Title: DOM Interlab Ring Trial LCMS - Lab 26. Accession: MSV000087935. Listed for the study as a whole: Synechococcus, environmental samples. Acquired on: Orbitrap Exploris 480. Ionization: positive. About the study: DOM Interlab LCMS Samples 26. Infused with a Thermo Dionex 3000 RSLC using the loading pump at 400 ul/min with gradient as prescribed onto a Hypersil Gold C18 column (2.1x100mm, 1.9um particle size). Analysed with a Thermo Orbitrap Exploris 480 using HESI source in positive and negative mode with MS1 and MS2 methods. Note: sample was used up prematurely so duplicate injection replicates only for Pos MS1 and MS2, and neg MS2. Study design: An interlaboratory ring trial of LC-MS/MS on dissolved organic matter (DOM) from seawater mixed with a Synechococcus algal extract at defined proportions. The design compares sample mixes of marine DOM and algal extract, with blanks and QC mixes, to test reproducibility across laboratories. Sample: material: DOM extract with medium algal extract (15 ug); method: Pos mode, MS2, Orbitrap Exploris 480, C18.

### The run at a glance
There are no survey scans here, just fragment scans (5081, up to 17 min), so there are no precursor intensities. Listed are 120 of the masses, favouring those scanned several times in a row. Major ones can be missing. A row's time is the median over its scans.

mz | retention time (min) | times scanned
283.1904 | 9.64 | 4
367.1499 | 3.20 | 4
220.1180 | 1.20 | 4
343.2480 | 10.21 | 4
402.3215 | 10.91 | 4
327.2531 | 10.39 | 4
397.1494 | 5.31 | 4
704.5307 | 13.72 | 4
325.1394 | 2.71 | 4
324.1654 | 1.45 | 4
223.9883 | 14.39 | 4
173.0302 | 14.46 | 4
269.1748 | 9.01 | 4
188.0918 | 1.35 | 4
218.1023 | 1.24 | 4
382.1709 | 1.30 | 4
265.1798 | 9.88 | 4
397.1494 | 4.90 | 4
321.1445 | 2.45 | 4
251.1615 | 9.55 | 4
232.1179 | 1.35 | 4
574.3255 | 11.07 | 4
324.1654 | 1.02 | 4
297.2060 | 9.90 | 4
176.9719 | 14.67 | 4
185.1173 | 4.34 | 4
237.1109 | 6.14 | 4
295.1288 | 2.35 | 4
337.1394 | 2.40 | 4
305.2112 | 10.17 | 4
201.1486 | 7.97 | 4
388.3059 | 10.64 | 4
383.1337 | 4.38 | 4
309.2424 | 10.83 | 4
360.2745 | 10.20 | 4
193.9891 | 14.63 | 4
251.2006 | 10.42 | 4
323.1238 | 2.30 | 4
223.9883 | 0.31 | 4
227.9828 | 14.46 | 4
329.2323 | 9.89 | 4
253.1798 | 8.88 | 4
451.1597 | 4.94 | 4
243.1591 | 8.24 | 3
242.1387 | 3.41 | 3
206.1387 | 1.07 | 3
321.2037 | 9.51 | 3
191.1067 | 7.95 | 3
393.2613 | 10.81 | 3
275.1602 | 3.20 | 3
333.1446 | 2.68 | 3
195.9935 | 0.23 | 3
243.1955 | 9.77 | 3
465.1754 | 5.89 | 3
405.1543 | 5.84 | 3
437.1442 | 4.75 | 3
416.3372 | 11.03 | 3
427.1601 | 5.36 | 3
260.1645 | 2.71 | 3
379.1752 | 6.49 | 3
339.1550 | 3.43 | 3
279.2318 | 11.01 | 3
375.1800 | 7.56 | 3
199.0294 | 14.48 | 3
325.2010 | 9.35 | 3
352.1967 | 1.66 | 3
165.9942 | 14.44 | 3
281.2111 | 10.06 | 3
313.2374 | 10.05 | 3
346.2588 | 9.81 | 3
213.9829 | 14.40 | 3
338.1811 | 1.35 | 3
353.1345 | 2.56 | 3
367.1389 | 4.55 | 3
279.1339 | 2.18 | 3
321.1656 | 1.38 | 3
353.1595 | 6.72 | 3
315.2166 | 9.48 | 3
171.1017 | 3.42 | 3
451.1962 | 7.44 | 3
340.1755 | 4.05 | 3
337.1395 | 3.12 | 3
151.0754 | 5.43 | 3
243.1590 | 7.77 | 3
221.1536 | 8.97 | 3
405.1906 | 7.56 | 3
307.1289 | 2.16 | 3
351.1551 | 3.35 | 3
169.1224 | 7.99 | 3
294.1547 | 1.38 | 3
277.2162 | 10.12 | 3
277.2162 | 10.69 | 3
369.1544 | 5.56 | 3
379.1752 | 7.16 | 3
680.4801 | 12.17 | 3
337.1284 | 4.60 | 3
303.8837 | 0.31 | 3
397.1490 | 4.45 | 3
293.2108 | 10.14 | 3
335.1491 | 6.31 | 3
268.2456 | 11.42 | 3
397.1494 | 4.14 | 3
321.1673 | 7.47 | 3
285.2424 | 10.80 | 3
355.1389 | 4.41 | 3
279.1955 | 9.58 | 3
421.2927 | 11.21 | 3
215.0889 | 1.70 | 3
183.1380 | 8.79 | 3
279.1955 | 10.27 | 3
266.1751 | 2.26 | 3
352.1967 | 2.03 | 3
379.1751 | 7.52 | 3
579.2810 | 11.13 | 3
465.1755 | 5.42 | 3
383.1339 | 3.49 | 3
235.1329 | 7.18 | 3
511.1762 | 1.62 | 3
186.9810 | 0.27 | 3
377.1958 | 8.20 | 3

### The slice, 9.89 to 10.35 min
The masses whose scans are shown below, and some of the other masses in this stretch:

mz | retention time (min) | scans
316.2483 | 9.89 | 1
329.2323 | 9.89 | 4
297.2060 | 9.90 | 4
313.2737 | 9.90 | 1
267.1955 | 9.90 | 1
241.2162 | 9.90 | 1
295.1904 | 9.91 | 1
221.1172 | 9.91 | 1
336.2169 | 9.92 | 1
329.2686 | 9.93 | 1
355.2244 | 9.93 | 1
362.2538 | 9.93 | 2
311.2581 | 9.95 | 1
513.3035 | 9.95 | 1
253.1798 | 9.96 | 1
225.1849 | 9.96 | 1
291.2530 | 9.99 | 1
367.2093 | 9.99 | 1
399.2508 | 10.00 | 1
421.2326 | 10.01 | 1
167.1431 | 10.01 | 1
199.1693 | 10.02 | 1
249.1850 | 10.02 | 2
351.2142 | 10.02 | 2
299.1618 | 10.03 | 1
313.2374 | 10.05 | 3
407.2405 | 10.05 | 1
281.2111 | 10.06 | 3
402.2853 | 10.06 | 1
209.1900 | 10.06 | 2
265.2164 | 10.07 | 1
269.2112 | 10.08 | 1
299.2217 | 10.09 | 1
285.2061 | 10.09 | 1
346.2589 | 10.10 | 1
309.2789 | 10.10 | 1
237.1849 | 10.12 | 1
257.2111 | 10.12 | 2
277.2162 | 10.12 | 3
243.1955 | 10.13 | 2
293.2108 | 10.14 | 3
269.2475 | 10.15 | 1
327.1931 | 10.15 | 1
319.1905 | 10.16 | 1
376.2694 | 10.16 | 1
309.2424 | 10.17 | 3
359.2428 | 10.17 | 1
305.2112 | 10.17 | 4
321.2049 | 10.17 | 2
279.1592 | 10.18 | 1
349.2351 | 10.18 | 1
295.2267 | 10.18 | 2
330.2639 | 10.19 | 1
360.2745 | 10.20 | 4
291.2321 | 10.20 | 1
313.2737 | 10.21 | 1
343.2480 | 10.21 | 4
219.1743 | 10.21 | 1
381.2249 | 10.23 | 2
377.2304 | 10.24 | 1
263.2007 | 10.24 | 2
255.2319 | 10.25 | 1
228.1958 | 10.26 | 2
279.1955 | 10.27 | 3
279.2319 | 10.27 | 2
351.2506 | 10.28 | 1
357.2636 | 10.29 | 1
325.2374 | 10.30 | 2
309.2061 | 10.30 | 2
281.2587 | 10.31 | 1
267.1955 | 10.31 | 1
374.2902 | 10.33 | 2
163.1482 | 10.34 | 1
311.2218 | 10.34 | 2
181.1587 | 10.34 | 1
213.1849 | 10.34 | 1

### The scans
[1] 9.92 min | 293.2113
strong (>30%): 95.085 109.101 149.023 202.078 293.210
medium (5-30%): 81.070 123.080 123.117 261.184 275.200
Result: Ion formula C18H29O3+; adduct and structure open.
Peak formulas, by exact mass: 81.070: C6H9+; 95.085: C7H11+; 109.101: C8H13+; 123.080: C8H11O+; 123.117: C9H15+; 261.184: C17H25O2+; 275.200: C18H27O2+; 293.210: C18H29O3+ (precursor)

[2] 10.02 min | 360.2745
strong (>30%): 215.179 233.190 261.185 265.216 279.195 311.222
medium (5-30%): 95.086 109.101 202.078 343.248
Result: Ion formula C19H38NO5+; adduct and structure open.
Peak formulas, by exact mass: 95.086: C7H11+; 109.101: C8H13+; 215.179: C16H23+; 233.190: C16H25O+; 261.185: C17H25O2+; 265.216: C17H29O2+; 279.195: C17H27O3+; 311.222: C18H31O4+; 343.248: C19H35O5+

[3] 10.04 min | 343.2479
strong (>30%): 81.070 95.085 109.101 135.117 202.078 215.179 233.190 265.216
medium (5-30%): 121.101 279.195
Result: Likely formula C19H34O5 ([M+H]+, ion C19H35O5+). Likely class: Fatty Acyls.
Peak formulas, by exact mass: 81.070: C6H9+; 95.085: C7H11+; 109.101: C8H13+; 121.101: C9H13+; 135.117: C10H15+; 215.179: C16H23+; 233.190: C16H25O+; 265.216: C17H29O2+; 279.195: C17H27O3+

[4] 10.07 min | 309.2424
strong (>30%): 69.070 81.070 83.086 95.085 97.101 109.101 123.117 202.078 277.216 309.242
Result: Ion formula C19H33O3+; adduct and structure open.
Peak formulas, by exact mass: 69.070: C5H9+; 81.070: C6H9+; 83.086: C6H11+; 95.085: C7H11+; 97.101: C7H13+; 109.101: C8H13+; 123.117: C9H15+; 277.216: C18H29O2+; 309.242: C19H33O3+ (precursor)

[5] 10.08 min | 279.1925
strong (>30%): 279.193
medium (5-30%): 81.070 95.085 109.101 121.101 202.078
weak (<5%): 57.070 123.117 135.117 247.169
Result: Tentative composition C15H28NaO3+. Another ion of the same compound would help confirm this.
Peak formulas, by exact mass: 57.070: C4H9+; 81.070: C6H9+; 95.085: C7H11+; 109.101: C8H13+; 121.101: C9H13+; 123.117: C9H15+; 135.117: C10H15+; 279.193: C15H28NaO3+ (precursor)

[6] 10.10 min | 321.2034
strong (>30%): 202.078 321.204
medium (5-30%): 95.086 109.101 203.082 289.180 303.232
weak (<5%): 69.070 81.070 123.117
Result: Ion formula C17H30NaO4+; adduct and structure open. Another ion of the same compound would help confirm this.

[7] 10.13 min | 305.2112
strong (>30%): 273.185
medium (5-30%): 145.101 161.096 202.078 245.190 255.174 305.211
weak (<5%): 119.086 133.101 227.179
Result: Ion formula C19H29O3+; adduct and structure open.
Peak formulas, by exact mass: 119.086: C9H11+; 133.101: C10H13+; 145.101: C11H13+; 161.096: C11H13O+; 227.179: C17H23+; 245.190: C17H25O+; 255.174: C18H23O+; 273.185: C18H25O2+; 305.211: C19H29O3+ (precursor)
Ranked candidates for C19H28O3 [M+H]+: CCC=CC=C1C(=O)C=CC1CCCCCCCC(=O)OC 24%; something else 76%

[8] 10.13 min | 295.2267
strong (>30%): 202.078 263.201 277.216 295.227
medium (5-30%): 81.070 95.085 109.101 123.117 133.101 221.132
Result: Likely formula C18H30O3 ([M+H]+, ion C18H31O3+).
Peak formulas, by exact mass: 81.070: C6H9+; 95.085: C7H11+; 109.101: C8H13+; 123.117: C9H15+; 133.101: C10H13+; 263.201: C17H27O2+; 277.216: C18H29O2+; 295.227: C18H31O3+ (precursor)

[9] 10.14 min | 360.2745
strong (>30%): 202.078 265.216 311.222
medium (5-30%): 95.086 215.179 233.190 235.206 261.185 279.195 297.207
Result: Comes out with scan 3, and together they fit one molecule, C19H34O5, as [M+H]+ there and [M+NH4]+ here. That would make the ion C19H38NO5+.
Peak formulas, by exact mass: 95.086: C7H11+; 215.179: C16H23+; 233.190: C16H25O+; 235.206: C16H27O+; 261.185: C17H25O2+; 265.216: C17H29O2+; 279.195: C17H27O3+; 297.207: C17H29O4+; 311.222: C18H31O4+

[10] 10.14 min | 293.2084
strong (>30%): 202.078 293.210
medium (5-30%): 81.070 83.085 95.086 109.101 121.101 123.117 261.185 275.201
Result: Small ions: 123.117 C9H15+, 109.101 C8H13+, 95.086 C7H11+, 83.085 C6H11+, 81.070 C6H9+.

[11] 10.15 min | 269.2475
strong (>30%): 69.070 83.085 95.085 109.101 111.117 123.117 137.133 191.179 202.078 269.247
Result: Likely formula C17H32O2 ([M+H]+, ion C17H33O2+).
Peak formulas, by exact mass: 69.070: C5H9+; 83.085: C6H11+; 95.085: C7H11+; 109.101: C8H13+; 111.117: C8H15+; 123.117: C9H15+; 137.133: C10H17+; 191.179: C14H23+; 269.247: C17H33O2+ (precursor)
Ranked candidates for C17H32O2 [M+H]+: CC(O)CC1C(C)(O)CCC2C(C)(C)CCCC21C 16%; something else 84%

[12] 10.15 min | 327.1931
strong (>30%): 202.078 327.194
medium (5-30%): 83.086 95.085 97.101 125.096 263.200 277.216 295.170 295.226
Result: Likely formula C19H28O3 ([M+Na]+, ion C19H28NaO3+). Another ion of the same compound would help confirm this.
Peak formulas, by exact mass: 83.086: C6H11+; 95.085: C7H11+; 97.101: C7H13+; 125.096: C8H13O+; 263.200: C17H27O2+; 327.194: C19H28NaO3+ (precursor)

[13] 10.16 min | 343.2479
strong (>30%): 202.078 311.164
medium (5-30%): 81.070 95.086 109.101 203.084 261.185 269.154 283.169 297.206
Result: Tentative composition C19H35O5+.

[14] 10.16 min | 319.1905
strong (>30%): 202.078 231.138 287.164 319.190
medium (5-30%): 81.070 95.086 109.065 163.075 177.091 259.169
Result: Ion formula C19H27O4+; adduct and structure open.
Peak formulas, by exact mass: 81.070: C6H9+; 95.086: C7H11+; 109.065: C7H9O+; 163.075: C10H11O2+; 177.091: C11H13O2+; 231.138: C15H19O2+; 259.169: C17H23O2+; 287.164: C18H23O3+; 319.190: C19H27O4+ (precursor)

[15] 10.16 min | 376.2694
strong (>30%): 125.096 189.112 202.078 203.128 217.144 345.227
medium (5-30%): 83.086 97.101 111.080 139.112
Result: Likely formula C19H34O6 ([M+NH4]+, ion C19H38NO6+).
Peak formulas, by exact mass: 83.086: C6H11+; 97.101: C7H13+; 111.080: C7H11O+; 125.096: C8H13O+; 139.112: C9H15O+; 189.112: C9H17O4+; 203.128: C10H19O4+; 217.144: C11H21O4+; 345.227: C18H33O6+

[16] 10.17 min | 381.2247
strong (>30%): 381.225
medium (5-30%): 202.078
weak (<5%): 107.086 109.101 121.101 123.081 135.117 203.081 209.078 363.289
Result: Comes out with scan 15, and together they fit one molecule, C19H34O6, as [M+NH4]+ there and [M+Na]+ here. So this ion is probably C19H34NaO6+.

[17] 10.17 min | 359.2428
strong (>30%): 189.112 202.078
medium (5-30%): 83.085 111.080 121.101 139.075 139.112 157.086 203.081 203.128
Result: Appears at about the same time as scan 15, and together they fit one molecule, C19H34O6, as [M+NH4]+ there and [M+H]+ here. So this ion is probably C19H35O6+.
Peak formulas, by exact mass: 83.085: C6H11+; 111.080: C7H11O+; 121.101: C9H13+; 139.075: C8H11O2+; 139.112: C9H15O+; 157.086: C8H13O3+; 189.112: C9H17O4+; 203.128: C10H19O4+

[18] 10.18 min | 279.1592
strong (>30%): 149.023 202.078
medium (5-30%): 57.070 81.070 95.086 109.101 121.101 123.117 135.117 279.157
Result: Likely formula C16H22O4 ([M+H]+, ion C16H23O4+). Likely class: Benzene and substituted derivatives.
Peak formulas, by exact mass: 57.070: C4H9+; 81.070: C6H9+; 95.086: C7H11+; 109.101: C8H13+; 121.101: C9H13+; 123.117: C9H15+; 135.117: C10H15+; 149.023: C8H5O3+; 279.157: C16H23O4+ (precursor)

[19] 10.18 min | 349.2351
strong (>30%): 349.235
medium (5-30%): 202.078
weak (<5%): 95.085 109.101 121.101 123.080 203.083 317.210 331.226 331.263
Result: Tentative composition C19H34NaO4+.

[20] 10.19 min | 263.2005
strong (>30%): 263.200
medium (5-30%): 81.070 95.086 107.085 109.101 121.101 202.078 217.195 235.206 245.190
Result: Ion formula C17H27O2+; adduct and structure open.
Peak formulas, by exact mass: 81.070: C6H9+; 95.086: C7H11+; 107.085: C8H11+; 109.101: C8H13+; 121.101: C9H13+; 217.195: C16H25+; 235.206: C16H27O+; 245.190: C17H25O+; 263.200: C17H27O2+ (precursor)

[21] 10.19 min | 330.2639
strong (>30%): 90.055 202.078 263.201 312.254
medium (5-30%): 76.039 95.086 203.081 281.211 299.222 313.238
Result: Ion formula C18H36NO4+; adduct and structure open.
Peak formulas, by exact mass: 76.039: C2H6NO2+; 90.055: C3H8NO2+; 95.086: C7H11+; 263.201: C17H27O2+; 281.211: C17H29O3+; 299.222: C17H31O4+; 312.254: C18H34NO3+; 313.238: C18H33O4+

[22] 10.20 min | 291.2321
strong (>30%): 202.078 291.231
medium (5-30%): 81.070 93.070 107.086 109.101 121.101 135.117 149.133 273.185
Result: Ion formula C19H31O2+; adduct and structure open.
Peak formulas, by exact mass: 81.070: C6H9+; 93.070: C7H9+; 107.086: C8H11+; 109.101: C8H13+; 121.101: C9H13+; 135.117: C10H15+; 149.133: C11H17+; 291.231: C19H31O2+ (precursor)

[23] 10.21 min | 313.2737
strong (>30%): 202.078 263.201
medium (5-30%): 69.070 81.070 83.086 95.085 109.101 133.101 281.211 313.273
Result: Likely formula C19H36O3 ([M+H]+, ion C19H37O3+).

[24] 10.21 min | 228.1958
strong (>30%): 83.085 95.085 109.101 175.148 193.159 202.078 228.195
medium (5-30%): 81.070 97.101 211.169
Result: Ion formula C13H26NO2+; adduct and structure open.
Peak formulas, by exact mass: 81.070: C6H9+; 83.085: C6H11+; 95.085: C7H11+; 97.101: C7H13+; 109.101: C8H13+; 175.148: C13H19+; 193.159: C13H21O+; 211.169: C13H23O2+; 228.195: C13H26NO2+ (precursor)

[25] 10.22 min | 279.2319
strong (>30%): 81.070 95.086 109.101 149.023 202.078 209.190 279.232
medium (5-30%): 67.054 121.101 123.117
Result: Ion formula C18H31O2+; adduct and structure open.
Peak formulas, by exact mass: 67.054: C5H7+; 81.070: C6H9+; 95.086: C7H11+; 109.101: C8H13+; 121.101: C9H13+; 123.117: C9H15+; 209.190: C14H25O+; 279.232: C18H31O2+ (precursor)

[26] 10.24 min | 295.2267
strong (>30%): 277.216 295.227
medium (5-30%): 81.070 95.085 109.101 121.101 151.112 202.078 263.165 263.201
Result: Ion formula C18H31O3+; adduct and structure open.
Peak formulas, by exact mass: 81.070: C6H9+; 95.085: C7H11+; 109.101: C8H13+; 121.101: C9H13+; 151.112: C10H15O+; 263.201: C17H27O2+; 277.216: C18H29O2+; 295.227: C18H31O3+ (precursor)

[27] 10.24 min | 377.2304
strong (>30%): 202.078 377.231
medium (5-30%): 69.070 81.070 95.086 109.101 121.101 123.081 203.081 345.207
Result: Tentative composition C20H34NaO5+. Another ion of the same compound would help confirm this.

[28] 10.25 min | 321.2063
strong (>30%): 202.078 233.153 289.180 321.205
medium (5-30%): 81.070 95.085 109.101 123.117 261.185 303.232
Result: Ion formula C19H29O4+; adduct and structure open. A better scan would help confirm this.
Peak formulas, by exact mass: 81.070: C6H9+; 95.085: C7H11+; 109.101: C8H13+; 123.117: C9H15+; 233.153: C15H21O2+; 261.185: C17H25O2+; 289.180: C18H25O3+; 321.205: C19H29O4+ (precursor)

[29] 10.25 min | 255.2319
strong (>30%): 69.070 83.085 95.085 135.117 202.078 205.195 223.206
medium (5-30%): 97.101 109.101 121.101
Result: Ion formula C16H31O2+; adduct and structure open.
Peak formulas, by exact mass: 69.070: C5H9+; 83.085: C6H11+; 95.085: C7H11+; 97.101: C7H13+; 109.101: C8H13+; 121.101: C9H13+; 135.117: C10H15+; 205.195: C15H25+; 223.206: C15H27O+

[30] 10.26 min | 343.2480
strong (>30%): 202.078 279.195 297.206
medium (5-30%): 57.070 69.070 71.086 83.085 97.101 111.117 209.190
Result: Likely formula C19H34O5 ([M+H]+, ion C19H35O5+).
Peak formulas, by exact mass: 57.070: C4H9+; 69.070: C5H9+; 71.086: C5H11+; 83.085: C6H11+; 97.101: C7H13+; 111.117: C8H15+; 209.190: C14H25O+; 279.195: C17H27O3+; 297.206: C17H29O4+

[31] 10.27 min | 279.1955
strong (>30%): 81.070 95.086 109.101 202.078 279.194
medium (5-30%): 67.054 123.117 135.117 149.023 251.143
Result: Ion formula C17H27O3+; adduct and structure open.
Peak formulas, by exact mass: 67.054: C5H7+; 81.070: C6H9+; 95.086: C7H11+; 109.101: C8H13+; 123.117: C9H15+; 135.117: C10H15+; 279.194: C17H27O3+ (precursor)

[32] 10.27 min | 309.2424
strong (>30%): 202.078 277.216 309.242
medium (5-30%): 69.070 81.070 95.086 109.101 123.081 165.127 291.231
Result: Ion formula C19H33O3+; adduct and structure open.
Peak formulas, by exact mass: 69.070: C5H9+; 81.070: C6H9+; 95.086: C7H11+; 109.101: C8H13+; 123.081: C8H11O+; 165.127: C11H17O+; 277.216: C18H29O2+; 291.231: C19H31O2+; 309.242: C19H33O3+ (precursor)

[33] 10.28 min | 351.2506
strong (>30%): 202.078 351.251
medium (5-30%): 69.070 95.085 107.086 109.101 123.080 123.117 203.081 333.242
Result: Ion formula C19H36NaO4+; adduct and structure open. Another ion of the same compound would help confirm this.

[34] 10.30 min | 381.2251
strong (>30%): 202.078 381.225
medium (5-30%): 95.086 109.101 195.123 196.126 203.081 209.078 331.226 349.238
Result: Elutes with scan 15, and together they fit one molecule, C19H34O6, as [M+NH4]+ there and [M+Na]+ here. The ion is then C19H34NaO6+.

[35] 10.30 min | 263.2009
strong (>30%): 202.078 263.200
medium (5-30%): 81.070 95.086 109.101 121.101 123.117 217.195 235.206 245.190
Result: Ion formula C17H27O2+; adduct and structure open.
Peak formulas, by exact mass: 81.070: C6H9+; 95.086: C7H11+; 109.101: C8H13+; 121.101: C9H13+; 123.117: C9H15+; 217.195: C16H25+; 235.206: C16H27O+; 245.190: C17H25O+; 263.200: C17H27O2+ (precursor)

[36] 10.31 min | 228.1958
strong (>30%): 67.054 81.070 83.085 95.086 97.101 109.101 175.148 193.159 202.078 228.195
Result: Ion formula C13H26NO2+; adduct and structure open.
Peak formulas, by exact mass: 67.054: C5H7+; 81.070: C6H9+; 83.085: C6H11+; 95.086: C7H11+; 97.101: C7H13+; 109.101: C8H13+; 175.148: C13H19+; 193.159: C13H21O+; 228.195: C13H26NO2+ (precursor)

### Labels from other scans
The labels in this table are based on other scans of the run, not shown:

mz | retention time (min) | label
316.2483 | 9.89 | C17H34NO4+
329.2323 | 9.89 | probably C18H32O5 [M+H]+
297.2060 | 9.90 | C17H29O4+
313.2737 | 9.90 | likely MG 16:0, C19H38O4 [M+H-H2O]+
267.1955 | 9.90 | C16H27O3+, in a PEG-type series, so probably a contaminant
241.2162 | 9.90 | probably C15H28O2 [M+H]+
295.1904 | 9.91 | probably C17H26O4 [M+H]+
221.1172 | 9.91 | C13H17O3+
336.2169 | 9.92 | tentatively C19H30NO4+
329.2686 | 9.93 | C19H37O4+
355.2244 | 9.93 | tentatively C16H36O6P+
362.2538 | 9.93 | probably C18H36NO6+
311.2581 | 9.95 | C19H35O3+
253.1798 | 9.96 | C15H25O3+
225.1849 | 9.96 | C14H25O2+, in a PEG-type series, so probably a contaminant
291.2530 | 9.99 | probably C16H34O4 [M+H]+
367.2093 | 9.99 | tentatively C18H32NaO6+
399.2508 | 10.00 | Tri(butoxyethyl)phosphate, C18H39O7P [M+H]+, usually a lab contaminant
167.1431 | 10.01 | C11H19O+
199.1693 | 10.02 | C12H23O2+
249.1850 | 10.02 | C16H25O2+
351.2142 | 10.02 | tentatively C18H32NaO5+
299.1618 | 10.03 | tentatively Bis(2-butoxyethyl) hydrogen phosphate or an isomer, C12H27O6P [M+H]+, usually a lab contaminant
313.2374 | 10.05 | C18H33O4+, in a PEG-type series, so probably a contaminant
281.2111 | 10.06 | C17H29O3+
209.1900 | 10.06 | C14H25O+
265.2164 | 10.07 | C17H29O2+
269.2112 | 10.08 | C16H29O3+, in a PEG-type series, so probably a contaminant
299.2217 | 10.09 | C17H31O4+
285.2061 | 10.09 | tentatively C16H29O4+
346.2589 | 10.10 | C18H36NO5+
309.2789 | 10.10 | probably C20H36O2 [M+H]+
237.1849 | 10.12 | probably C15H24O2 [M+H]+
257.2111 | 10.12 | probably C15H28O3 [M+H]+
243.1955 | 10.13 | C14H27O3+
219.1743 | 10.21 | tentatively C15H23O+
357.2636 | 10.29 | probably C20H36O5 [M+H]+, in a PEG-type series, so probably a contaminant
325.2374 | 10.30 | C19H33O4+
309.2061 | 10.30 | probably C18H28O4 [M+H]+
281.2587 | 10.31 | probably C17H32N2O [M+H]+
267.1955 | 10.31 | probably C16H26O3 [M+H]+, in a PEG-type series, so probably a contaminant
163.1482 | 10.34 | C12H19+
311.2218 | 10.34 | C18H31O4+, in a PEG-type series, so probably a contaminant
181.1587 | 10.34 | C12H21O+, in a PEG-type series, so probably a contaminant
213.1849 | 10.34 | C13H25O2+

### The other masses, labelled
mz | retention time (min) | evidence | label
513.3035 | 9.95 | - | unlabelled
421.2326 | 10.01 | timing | probably [M+Na]+ of the molecule that gives 399.2508 (Tri(butoxyethyl)phosphate), usually a lab contaminant
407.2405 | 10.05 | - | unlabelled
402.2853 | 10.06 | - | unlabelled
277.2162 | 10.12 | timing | probably [M+H-H2O]+ of the molecule that gives 295.2267 (C18H30O3)
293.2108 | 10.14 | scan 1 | C18H29O3+
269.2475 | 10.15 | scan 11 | probably C17H32O2 [M+H]+
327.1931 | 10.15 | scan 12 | probably C19H28O3 [M+Na]+
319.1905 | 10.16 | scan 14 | C19H27O4+
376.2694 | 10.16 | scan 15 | probably C19H34O6 [M+NH4]+
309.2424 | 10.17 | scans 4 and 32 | C19H33O3+
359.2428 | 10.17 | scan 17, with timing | probably [M+H]+ of the molecule that gives 376.2694 (C19H34O6)
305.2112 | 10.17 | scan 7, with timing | probably [M+H]+ of the molecule that gives 327.1931 (C19H28O3)
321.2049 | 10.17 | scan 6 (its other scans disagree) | probably C17H30NaO4+
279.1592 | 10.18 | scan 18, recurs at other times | probably C16H22O4 [M+H]+ (perhaps background, or a peak's tail)
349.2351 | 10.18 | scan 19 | tentatively C19H34NaO4+
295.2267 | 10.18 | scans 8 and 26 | probably C18H30O3 [M+H]+
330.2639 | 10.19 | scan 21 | C18H36NO4+
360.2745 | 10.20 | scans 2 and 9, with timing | probably [M+NH4]+ of the molecule that gives 343.2480 (C19H34O5)
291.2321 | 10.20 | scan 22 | C19H31O2+
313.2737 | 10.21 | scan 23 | probably C19H36O3 [M+H]+
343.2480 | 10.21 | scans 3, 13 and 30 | probably C19H34O5 [M+H]+
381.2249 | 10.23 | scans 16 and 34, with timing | probably [M+Na]+ of the molecule that gives 376.2694 (C19H34O6)
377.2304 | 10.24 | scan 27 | tentatively C20H34NaO5+
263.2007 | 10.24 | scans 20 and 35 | C17H27O2+
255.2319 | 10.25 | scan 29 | C16H31O2+
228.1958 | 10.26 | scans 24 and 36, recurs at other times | C13H26NO2+ (perhaps background, or a peak's tail)
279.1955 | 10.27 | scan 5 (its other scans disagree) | tentatively C15H28NaO3+
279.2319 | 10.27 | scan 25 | C18H31O2+
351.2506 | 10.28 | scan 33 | probably C19H36NaO4+
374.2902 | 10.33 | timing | probably [M+NH4]+ of the molecule that gives 357.2636 (C20H36O5), in a PEG-type series, so probably a contaminant

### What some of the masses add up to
- At 10.00 min, 2 masses probably come from one molecule, Tri(butoxyethyl)phosphate (C18H39O7P), usually a lab contaminant: 399.2508 [M+H]+ and 421.2326 [M+Na]+.
- At 10.15 min, 2 masses probably come from one molecule, C19H28O3: 327.1931 [M+Na]+ and 305.2112 [M+H]+.
- At 10.16 min, 3 masses probably come from one molecule, C19H34O6: 376.2694 [M+NH4]+, 359.2428 [M+H]+ and 381.2249 [M+Na]+.
- At 10.18 min, 2 masses probably come from one molecule, C18H30O3: 295.2267 [M+H]+ and 277.2162 [M+H-H2O]+.
- At 10.21 min, 2 masses probably come from one molecule, C19H34O5: 343.2480 [M+H]+ and 360.2745 [M+NH4]+.
- At 10.29 min, 2 masses probably come from one molecule, C20H36O5, in a PEG-type series, so probably a contaminant: 357.2636 [M+H]+ and 374.2902 [M+NH4]+.